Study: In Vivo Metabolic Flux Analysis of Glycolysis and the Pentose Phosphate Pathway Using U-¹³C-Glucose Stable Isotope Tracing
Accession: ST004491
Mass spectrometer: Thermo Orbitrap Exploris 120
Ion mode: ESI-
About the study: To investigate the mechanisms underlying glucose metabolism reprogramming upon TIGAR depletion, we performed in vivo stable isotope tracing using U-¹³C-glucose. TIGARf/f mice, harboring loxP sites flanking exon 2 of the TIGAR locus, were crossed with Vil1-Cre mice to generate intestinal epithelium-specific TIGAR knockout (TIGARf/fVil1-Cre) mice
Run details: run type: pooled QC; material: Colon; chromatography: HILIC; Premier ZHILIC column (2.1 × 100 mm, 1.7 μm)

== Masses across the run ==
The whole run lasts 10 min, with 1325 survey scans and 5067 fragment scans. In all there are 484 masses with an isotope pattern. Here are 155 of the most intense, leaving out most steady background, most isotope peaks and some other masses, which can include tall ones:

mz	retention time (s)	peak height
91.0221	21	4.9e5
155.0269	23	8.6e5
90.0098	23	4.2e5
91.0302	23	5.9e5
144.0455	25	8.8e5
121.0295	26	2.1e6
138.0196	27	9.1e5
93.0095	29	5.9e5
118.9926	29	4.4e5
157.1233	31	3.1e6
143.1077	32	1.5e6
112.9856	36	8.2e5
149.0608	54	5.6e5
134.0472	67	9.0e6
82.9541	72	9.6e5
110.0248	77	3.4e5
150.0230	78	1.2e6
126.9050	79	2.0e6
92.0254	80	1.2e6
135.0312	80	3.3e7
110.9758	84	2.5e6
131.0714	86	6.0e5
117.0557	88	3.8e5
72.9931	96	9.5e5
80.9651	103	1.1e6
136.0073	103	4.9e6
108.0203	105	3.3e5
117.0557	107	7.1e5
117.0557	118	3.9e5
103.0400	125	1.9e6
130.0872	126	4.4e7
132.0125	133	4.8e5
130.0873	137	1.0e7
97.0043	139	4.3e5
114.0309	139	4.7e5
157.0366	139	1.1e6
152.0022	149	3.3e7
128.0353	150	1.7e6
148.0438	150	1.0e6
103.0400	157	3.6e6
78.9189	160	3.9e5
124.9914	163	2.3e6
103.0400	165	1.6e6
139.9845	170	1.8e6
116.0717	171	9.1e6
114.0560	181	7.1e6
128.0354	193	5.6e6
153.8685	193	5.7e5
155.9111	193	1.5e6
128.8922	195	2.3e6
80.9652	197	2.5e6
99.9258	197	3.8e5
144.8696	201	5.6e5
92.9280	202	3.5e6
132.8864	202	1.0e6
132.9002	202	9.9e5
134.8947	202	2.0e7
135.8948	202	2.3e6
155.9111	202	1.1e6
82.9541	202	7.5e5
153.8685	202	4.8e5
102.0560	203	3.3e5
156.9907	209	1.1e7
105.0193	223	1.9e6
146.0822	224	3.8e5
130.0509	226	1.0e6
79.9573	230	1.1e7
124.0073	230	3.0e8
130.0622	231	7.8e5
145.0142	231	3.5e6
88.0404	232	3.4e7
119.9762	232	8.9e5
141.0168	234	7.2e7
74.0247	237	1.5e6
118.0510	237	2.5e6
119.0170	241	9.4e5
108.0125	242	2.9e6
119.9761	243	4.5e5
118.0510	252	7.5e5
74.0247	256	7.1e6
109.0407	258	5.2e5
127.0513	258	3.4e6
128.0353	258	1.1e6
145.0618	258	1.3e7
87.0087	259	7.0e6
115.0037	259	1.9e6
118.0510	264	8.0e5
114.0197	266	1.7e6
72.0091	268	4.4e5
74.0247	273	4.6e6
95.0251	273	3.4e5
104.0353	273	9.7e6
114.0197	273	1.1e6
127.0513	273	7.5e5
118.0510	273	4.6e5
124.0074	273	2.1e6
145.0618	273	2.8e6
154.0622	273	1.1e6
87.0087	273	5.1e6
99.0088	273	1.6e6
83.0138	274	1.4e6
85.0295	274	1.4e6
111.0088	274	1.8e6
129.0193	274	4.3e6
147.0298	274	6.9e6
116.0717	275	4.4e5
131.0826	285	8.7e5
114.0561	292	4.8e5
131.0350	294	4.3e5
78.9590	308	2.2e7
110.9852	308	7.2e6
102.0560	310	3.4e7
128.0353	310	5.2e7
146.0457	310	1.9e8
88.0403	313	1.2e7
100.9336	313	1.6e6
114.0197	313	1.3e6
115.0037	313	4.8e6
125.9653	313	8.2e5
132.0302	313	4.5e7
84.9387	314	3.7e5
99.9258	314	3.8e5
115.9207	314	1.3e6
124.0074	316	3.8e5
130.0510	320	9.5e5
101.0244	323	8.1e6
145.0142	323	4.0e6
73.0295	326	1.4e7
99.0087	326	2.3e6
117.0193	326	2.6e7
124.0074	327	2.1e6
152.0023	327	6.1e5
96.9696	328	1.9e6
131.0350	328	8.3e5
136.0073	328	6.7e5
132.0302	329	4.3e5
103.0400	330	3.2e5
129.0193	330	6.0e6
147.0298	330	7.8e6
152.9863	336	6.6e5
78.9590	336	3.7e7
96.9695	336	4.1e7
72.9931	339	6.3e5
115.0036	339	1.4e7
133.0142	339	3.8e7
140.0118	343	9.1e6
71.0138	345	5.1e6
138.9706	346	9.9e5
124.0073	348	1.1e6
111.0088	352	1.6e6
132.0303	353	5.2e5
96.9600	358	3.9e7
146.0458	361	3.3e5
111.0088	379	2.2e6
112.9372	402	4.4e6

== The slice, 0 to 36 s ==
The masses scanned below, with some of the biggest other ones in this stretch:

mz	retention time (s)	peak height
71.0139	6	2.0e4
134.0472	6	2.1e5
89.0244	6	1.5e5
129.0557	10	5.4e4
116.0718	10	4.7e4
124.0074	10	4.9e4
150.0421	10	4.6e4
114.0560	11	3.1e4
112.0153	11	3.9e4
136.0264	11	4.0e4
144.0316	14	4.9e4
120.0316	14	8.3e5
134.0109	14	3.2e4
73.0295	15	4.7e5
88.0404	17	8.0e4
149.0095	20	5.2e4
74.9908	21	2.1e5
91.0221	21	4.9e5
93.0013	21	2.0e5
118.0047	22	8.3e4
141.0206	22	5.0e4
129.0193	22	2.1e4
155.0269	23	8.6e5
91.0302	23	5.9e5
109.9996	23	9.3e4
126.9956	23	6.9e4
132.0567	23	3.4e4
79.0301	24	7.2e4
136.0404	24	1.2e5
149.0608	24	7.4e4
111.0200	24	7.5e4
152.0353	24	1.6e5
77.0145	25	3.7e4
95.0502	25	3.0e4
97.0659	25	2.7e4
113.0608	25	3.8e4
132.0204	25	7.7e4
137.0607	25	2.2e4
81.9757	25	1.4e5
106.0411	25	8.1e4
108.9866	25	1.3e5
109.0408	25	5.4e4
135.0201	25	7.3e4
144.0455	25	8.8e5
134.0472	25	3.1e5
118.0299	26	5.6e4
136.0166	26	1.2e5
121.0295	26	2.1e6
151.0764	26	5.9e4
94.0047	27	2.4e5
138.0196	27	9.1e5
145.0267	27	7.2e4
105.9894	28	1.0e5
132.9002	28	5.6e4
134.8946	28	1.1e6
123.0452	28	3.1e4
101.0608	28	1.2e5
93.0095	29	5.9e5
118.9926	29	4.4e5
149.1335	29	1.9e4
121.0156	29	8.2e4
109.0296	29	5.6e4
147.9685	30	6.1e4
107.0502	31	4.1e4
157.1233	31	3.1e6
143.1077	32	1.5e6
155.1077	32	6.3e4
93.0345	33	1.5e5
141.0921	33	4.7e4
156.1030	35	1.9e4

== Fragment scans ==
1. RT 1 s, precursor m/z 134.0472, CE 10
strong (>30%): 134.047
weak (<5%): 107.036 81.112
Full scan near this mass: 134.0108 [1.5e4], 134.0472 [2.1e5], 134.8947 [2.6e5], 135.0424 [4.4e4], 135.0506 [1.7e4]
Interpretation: Precursor loses HCN to 107.036. The ion is C5H4N5-. A better scan would help confirm this. (p = 0.97)

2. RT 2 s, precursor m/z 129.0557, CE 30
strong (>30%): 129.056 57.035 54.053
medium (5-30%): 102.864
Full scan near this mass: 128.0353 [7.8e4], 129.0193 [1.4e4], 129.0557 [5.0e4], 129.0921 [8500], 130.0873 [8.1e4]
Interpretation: The ion is C6H9O3-.

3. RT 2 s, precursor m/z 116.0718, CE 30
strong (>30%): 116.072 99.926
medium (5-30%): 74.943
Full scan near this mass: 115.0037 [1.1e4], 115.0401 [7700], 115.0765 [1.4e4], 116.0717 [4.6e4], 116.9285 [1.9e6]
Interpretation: The ion is C5H10NO2-. A better scan would help confirm this.

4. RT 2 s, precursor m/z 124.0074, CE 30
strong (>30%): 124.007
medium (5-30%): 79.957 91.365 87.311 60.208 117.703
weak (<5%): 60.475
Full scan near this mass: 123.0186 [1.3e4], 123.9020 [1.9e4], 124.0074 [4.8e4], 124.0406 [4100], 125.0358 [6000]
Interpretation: The ion is C2H6NO3S-. A better scan would help confirm this.

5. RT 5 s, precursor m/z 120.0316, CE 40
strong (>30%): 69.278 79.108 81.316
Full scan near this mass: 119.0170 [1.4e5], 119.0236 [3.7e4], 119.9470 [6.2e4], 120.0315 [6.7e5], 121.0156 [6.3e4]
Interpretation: Ion formula probably C4H2N5-. A better scan would help confirm this. Some main peaks are unassigned, so the spectrum may be mixed.

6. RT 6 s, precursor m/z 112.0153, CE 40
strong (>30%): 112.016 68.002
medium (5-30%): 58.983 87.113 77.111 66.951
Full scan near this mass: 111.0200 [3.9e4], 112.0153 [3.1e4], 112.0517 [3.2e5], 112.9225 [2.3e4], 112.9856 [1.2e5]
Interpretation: Likely formula C3H3N3O2 ([M-H]-, ion C3H2N3O2-). (p = 0.83) The spectrum may be mixed.
Candidates for C3H3N3O2 [M-H]-, with the chance of each: Nitroimidazole, O=[N+]([O-])c1ncc[nH]1 (34%); 5-nitro-1H-imidazole, O=[N+]([O-])c1cnc[nH]1 (4%); not listed (62%)

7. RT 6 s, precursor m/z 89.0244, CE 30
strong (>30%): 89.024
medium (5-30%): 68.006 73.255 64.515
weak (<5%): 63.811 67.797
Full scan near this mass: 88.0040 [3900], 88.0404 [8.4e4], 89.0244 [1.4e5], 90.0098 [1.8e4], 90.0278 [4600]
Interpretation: The ion is C3H5O3-. A better scan would help confirm this.

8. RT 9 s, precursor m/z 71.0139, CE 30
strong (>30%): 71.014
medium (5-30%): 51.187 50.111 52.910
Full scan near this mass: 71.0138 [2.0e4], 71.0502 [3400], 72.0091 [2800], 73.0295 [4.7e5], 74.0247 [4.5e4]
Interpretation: The ion is C3H3O2-. This ion alone may not settle the call.

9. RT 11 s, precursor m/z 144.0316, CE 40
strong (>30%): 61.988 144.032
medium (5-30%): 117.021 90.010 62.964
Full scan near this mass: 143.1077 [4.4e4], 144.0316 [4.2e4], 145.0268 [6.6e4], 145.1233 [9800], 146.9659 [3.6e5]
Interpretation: Precursor loses HCN to 117.021. Ion formula probably C6H2N5-.

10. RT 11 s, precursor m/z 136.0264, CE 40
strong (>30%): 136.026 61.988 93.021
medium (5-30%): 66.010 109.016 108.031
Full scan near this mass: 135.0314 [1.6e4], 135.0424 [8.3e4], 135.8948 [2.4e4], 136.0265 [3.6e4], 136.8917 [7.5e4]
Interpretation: Precursor loses HNCO to 93.021. The ion is C4H2N5O-. (p = 1.00) The spectrum may be mixed.

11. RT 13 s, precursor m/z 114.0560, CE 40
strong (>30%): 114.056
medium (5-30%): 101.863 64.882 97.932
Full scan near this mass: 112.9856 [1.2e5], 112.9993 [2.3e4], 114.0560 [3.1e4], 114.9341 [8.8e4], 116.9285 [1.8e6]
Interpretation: Ion formula probably C5H8NO2-.

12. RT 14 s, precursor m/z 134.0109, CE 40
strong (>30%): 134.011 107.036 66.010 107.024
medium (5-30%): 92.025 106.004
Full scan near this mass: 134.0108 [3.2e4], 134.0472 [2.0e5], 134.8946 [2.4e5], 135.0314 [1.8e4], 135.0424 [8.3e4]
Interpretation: Unassigned. The spectrum may be mixed.

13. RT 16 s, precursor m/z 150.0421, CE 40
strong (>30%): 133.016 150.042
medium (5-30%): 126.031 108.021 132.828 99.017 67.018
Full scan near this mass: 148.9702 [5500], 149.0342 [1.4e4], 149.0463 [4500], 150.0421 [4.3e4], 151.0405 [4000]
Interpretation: Precursor loses NH3 to 133.016. Tentatively guanine, Nc1nc(O)c2[nH]cnc2n1 or a related isomer (C5H5N5O, [M-H]-). (p = 0.69).
Candidates for C5H5N5O [M-H]-, with the chance of each: guanine, Nc1nc(O)c2[nH]cnc2n1 (49%); not listed (51%)

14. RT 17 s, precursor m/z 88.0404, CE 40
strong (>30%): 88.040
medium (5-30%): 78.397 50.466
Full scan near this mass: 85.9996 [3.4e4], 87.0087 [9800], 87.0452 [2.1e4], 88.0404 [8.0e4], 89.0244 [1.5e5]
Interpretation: Ion formula probably C3H6NO2-. A better scan would help confirm this.

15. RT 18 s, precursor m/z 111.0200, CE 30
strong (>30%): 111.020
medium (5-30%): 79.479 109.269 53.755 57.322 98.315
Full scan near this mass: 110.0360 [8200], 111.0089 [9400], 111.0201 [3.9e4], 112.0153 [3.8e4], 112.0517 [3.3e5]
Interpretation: Ion formula probably C4H3N2O2-. This ion alone may not settle the call.

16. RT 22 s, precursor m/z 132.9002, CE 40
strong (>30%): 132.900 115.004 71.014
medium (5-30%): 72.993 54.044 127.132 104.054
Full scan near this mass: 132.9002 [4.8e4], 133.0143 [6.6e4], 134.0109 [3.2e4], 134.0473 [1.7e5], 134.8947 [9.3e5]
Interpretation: Unassigned. The spectrum may be mixed.

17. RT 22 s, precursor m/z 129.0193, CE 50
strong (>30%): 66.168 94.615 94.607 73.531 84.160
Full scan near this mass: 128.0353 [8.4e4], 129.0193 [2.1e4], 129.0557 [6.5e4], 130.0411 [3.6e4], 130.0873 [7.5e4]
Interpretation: The ion is C5H5O4-. A better scan would help confirm this. Some main peaks are unassigned, so the spectrum may be mixed. The spectrum may be mixed.

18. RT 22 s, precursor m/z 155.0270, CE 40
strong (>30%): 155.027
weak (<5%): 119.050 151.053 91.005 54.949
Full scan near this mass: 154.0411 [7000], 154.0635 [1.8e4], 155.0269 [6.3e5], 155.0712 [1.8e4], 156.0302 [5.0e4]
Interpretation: Precursor loses HCl to 119.050. Likely formula C8H9ClO ([M-H]-, ion C8H8ClO-).

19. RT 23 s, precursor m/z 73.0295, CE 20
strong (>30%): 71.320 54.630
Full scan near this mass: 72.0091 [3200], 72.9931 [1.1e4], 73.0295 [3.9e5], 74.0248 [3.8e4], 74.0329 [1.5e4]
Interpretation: Ion formula probably C3H5O2-. May be an in-source fragment. Some main peaks are unassigned, so the spectrum may be mixed.

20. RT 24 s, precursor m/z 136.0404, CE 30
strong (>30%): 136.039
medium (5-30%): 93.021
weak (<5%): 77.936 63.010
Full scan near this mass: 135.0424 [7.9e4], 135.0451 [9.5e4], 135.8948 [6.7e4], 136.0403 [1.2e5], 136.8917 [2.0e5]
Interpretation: Ion formula probably C7H6NO2-. (p = 0.51) The spectrum may be mixed.
Candidates for C7H7NO2 [M-H]-, with the chance of each: (4-methoxy-1H-pyridin-2-ylidene)methanone, COC1=CC(=C=O)NC=C1 (15%); not listed (85%)

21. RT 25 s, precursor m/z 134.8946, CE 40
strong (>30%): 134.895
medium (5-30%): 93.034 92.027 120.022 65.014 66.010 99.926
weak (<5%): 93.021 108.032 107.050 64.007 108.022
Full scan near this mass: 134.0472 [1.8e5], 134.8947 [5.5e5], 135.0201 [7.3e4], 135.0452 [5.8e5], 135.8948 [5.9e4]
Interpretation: Unassigned. The spectrum may be mixed.

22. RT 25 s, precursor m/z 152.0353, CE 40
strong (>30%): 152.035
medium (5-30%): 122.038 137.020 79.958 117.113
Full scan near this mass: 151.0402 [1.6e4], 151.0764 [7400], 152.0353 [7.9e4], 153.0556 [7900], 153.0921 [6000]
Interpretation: The ion is C7H6NO3-.

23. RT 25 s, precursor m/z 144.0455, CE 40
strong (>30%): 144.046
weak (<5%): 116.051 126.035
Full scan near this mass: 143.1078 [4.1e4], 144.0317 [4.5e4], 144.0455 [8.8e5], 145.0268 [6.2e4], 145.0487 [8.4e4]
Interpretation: Likely formula C9H7NO ([M-H]-, ion C9H6NO-). (p = 0.98).
Candidates for C9H7NO [M-H]-, with the chance of each: Indole-3-carboxaldehyde, O=Cc1c[nH]c2ccccc12 (16%); Benzoylacetonitrile, N#CCC(=O)c1ccccc1 (8%); not listed (76%)

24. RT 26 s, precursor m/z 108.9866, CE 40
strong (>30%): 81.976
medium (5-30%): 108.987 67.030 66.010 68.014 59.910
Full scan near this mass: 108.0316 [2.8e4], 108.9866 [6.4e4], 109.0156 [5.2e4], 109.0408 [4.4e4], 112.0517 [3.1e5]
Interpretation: Precursor loses HCN to 81.976. Likely formula C4H2N2S ([M-H]-, ion C4HN2S-). (p = 0.89) The spectrum may be mixed.

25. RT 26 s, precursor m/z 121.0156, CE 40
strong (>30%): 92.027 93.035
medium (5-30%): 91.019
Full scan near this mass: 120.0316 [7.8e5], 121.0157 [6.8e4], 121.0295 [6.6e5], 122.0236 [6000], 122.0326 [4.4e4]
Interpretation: Ion formula probably C4HN4O-. A better scan would help confirm this. The spectrum may be mixed.

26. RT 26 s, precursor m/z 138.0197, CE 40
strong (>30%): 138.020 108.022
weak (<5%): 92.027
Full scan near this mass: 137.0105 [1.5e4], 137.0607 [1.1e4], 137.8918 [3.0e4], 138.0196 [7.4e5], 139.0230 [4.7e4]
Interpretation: [M-H]- of C6H5NO3; best candidate, uncertain: 4-Nitrophenol, O=[N+]([O-])c1ccc(O)cc1.

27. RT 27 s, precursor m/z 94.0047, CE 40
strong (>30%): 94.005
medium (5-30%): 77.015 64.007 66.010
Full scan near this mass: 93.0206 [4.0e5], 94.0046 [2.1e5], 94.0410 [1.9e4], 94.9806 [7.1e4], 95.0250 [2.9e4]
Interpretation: Precursor loses CO to 66.010. Likely formula C3HN3O ([M-H]-, ion C3N3O-).

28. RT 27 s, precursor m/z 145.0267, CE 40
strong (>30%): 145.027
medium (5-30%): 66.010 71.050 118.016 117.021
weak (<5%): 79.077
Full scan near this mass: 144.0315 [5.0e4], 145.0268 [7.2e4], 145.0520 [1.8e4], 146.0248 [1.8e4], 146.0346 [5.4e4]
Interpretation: Precursor loses HCN to 118.016. Likely formula C5H2N6 ([M-H]-, ion C5HN6-).

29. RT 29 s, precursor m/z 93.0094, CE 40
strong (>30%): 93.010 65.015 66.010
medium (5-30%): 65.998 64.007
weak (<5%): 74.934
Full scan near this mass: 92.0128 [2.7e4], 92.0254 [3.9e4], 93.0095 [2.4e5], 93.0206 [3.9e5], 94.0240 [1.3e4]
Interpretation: Likely formula C4H2N2O ([M-H]-, ion C4HN2O-). (p = 0.97).
Candidates for C4H2N2O [M-H]-, with the chance of each: 2-(hydroxymethylidene)propanedinitrile, N#CC(C#N)=CO (40%); not listed (60%)

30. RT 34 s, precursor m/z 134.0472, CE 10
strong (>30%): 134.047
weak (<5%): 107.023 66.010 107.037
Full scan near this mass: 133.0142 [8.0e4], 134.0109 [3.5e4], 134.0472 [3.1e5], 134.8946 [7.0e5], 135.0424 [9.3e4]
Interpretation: The ion is C5H4N5-. (p = 1.00)

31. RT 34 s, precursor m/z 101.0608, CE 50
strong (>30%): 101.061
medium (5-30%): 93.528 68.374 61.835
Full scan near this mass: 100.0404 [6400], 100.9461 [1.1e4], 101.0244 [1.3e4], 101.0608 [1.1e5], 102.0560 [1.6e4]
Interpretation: The ion is C5H9O2-. A better scan would help confirm this.

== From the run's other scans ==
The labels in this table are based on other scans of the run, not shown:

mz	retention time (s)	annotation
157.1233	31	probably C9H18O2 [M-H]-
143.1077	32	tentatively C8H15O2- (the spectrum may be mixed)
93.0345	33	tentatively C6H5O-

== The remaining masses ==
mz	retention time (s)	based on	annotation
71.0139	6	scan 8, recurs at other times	probably C3H3O2- (perhaps background, or a peak's tail)
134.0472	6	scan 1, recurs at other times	probably C5H4N5- (perhaps background, or a peak's tail)
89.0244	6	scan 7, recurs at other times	probably C3H5O3- (perhaps background, or a peak's tail)
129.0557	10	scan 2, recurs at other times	probably C6H9O3- (perhaps background, or a peak's tail)
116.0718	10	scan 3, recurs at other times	probably C5H10NO2- (perhaps background, or a peak's tail)
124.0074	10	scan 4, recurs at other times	probably C2H6NO3S- (perhaps background, or a peak's tail)
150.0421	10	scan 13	tentatively guanine or an isomer, C5H5N5O [M-H]-
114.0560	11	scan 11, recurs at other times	tentatively C5H8NO2- (perhaps background, or a peak's tail)
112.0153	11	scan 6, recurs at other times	probably C3H3N3O2 [M-H]- (the spectrum may be mixed) (perhaps background, or a peak's tail)
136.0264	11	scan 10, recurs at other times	C4H2N5O- (the spectrum may be mixed) (perhaps background, or a peak's tail)
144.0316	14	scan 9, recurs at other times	tentatively C6H2N5- (perhaps background, or a peak's tail)
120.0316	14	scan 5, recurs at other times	tentatively C4H2N5- (the spectrum may be mixed) (perhaps background, or a peak's tail)
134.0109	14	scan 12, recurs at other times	not assigned (perhaps background, or a peak's tail)
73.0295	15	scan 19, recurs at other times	tentatively C3H5O2- (the spectrum may be mixed) (perhaps background, or a peak's tail)
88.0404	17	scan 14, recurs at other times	tentatively C3H6NO2- (perhaps background, or a peak's tail)
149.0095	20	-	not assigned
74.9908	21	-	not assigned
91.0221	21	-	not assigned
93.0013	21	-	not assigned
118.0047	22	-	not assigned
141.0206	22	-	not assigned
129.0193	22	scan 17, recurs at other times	probably C5H5O4- (the spectrum may be mixed) (perhaps background, or a peak's tail)
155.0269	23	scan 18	probably C8H9ClO [M-H]-
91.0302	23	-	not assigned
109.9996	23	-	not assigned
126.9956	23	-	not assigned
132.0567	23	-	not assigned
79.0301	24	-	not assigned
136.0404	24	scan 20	tentatively C7H6NO2- (the spectrum may be mixed)
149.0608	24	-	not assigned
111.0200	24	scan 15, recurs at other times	tentatively C4H3N2O2- (perhaps background, or a peak's tail)
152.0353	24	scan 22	probably C7H6NO3-
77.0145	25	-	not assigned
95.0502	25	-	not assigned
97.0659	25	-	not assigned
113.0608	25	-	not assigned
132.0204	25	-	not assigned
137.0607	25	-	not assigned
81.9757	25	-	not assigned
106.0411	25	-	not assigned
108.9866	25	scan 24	probably C4H2N2S [M-H]- (the spectrum may be mixed)
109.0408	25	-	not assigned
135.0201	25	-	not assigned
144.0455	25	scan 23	probably C9H7NO [M-H]-
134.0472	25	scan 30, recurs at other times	C5H4N5- (perhaps background, or a peak's tail)
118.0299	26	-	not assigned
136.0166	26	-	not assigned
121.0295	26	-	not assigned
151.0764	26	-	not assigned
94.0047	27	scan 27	probably C3HN3O [M-H]-
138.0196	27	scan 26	tentatively 4-Nitrophenol, C6H5NO3 [M-H]-, usually a lab contaminant
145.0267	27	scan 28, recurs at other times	probably C5H2N6 [M-H]- (perhaps background, or a peak's tail)
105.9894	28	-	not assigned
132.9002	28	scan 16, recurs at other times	not assigned (perhaps background, or a peak's tail)
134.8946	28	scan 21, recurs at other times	not assigned (perhaps background, or a peak's tail)
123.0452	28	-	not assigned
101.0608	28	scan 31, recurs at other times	probably C5H9O2- (perhaps background, or a peak's tail)
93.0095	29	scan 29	probably C4H2N2O [M-H]-
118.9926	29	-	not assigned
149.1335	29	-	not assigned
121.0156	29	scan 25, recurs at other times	tentatively C4HN4O- (the spectrum may be mixed) (perhaps background, or a peak's tail)
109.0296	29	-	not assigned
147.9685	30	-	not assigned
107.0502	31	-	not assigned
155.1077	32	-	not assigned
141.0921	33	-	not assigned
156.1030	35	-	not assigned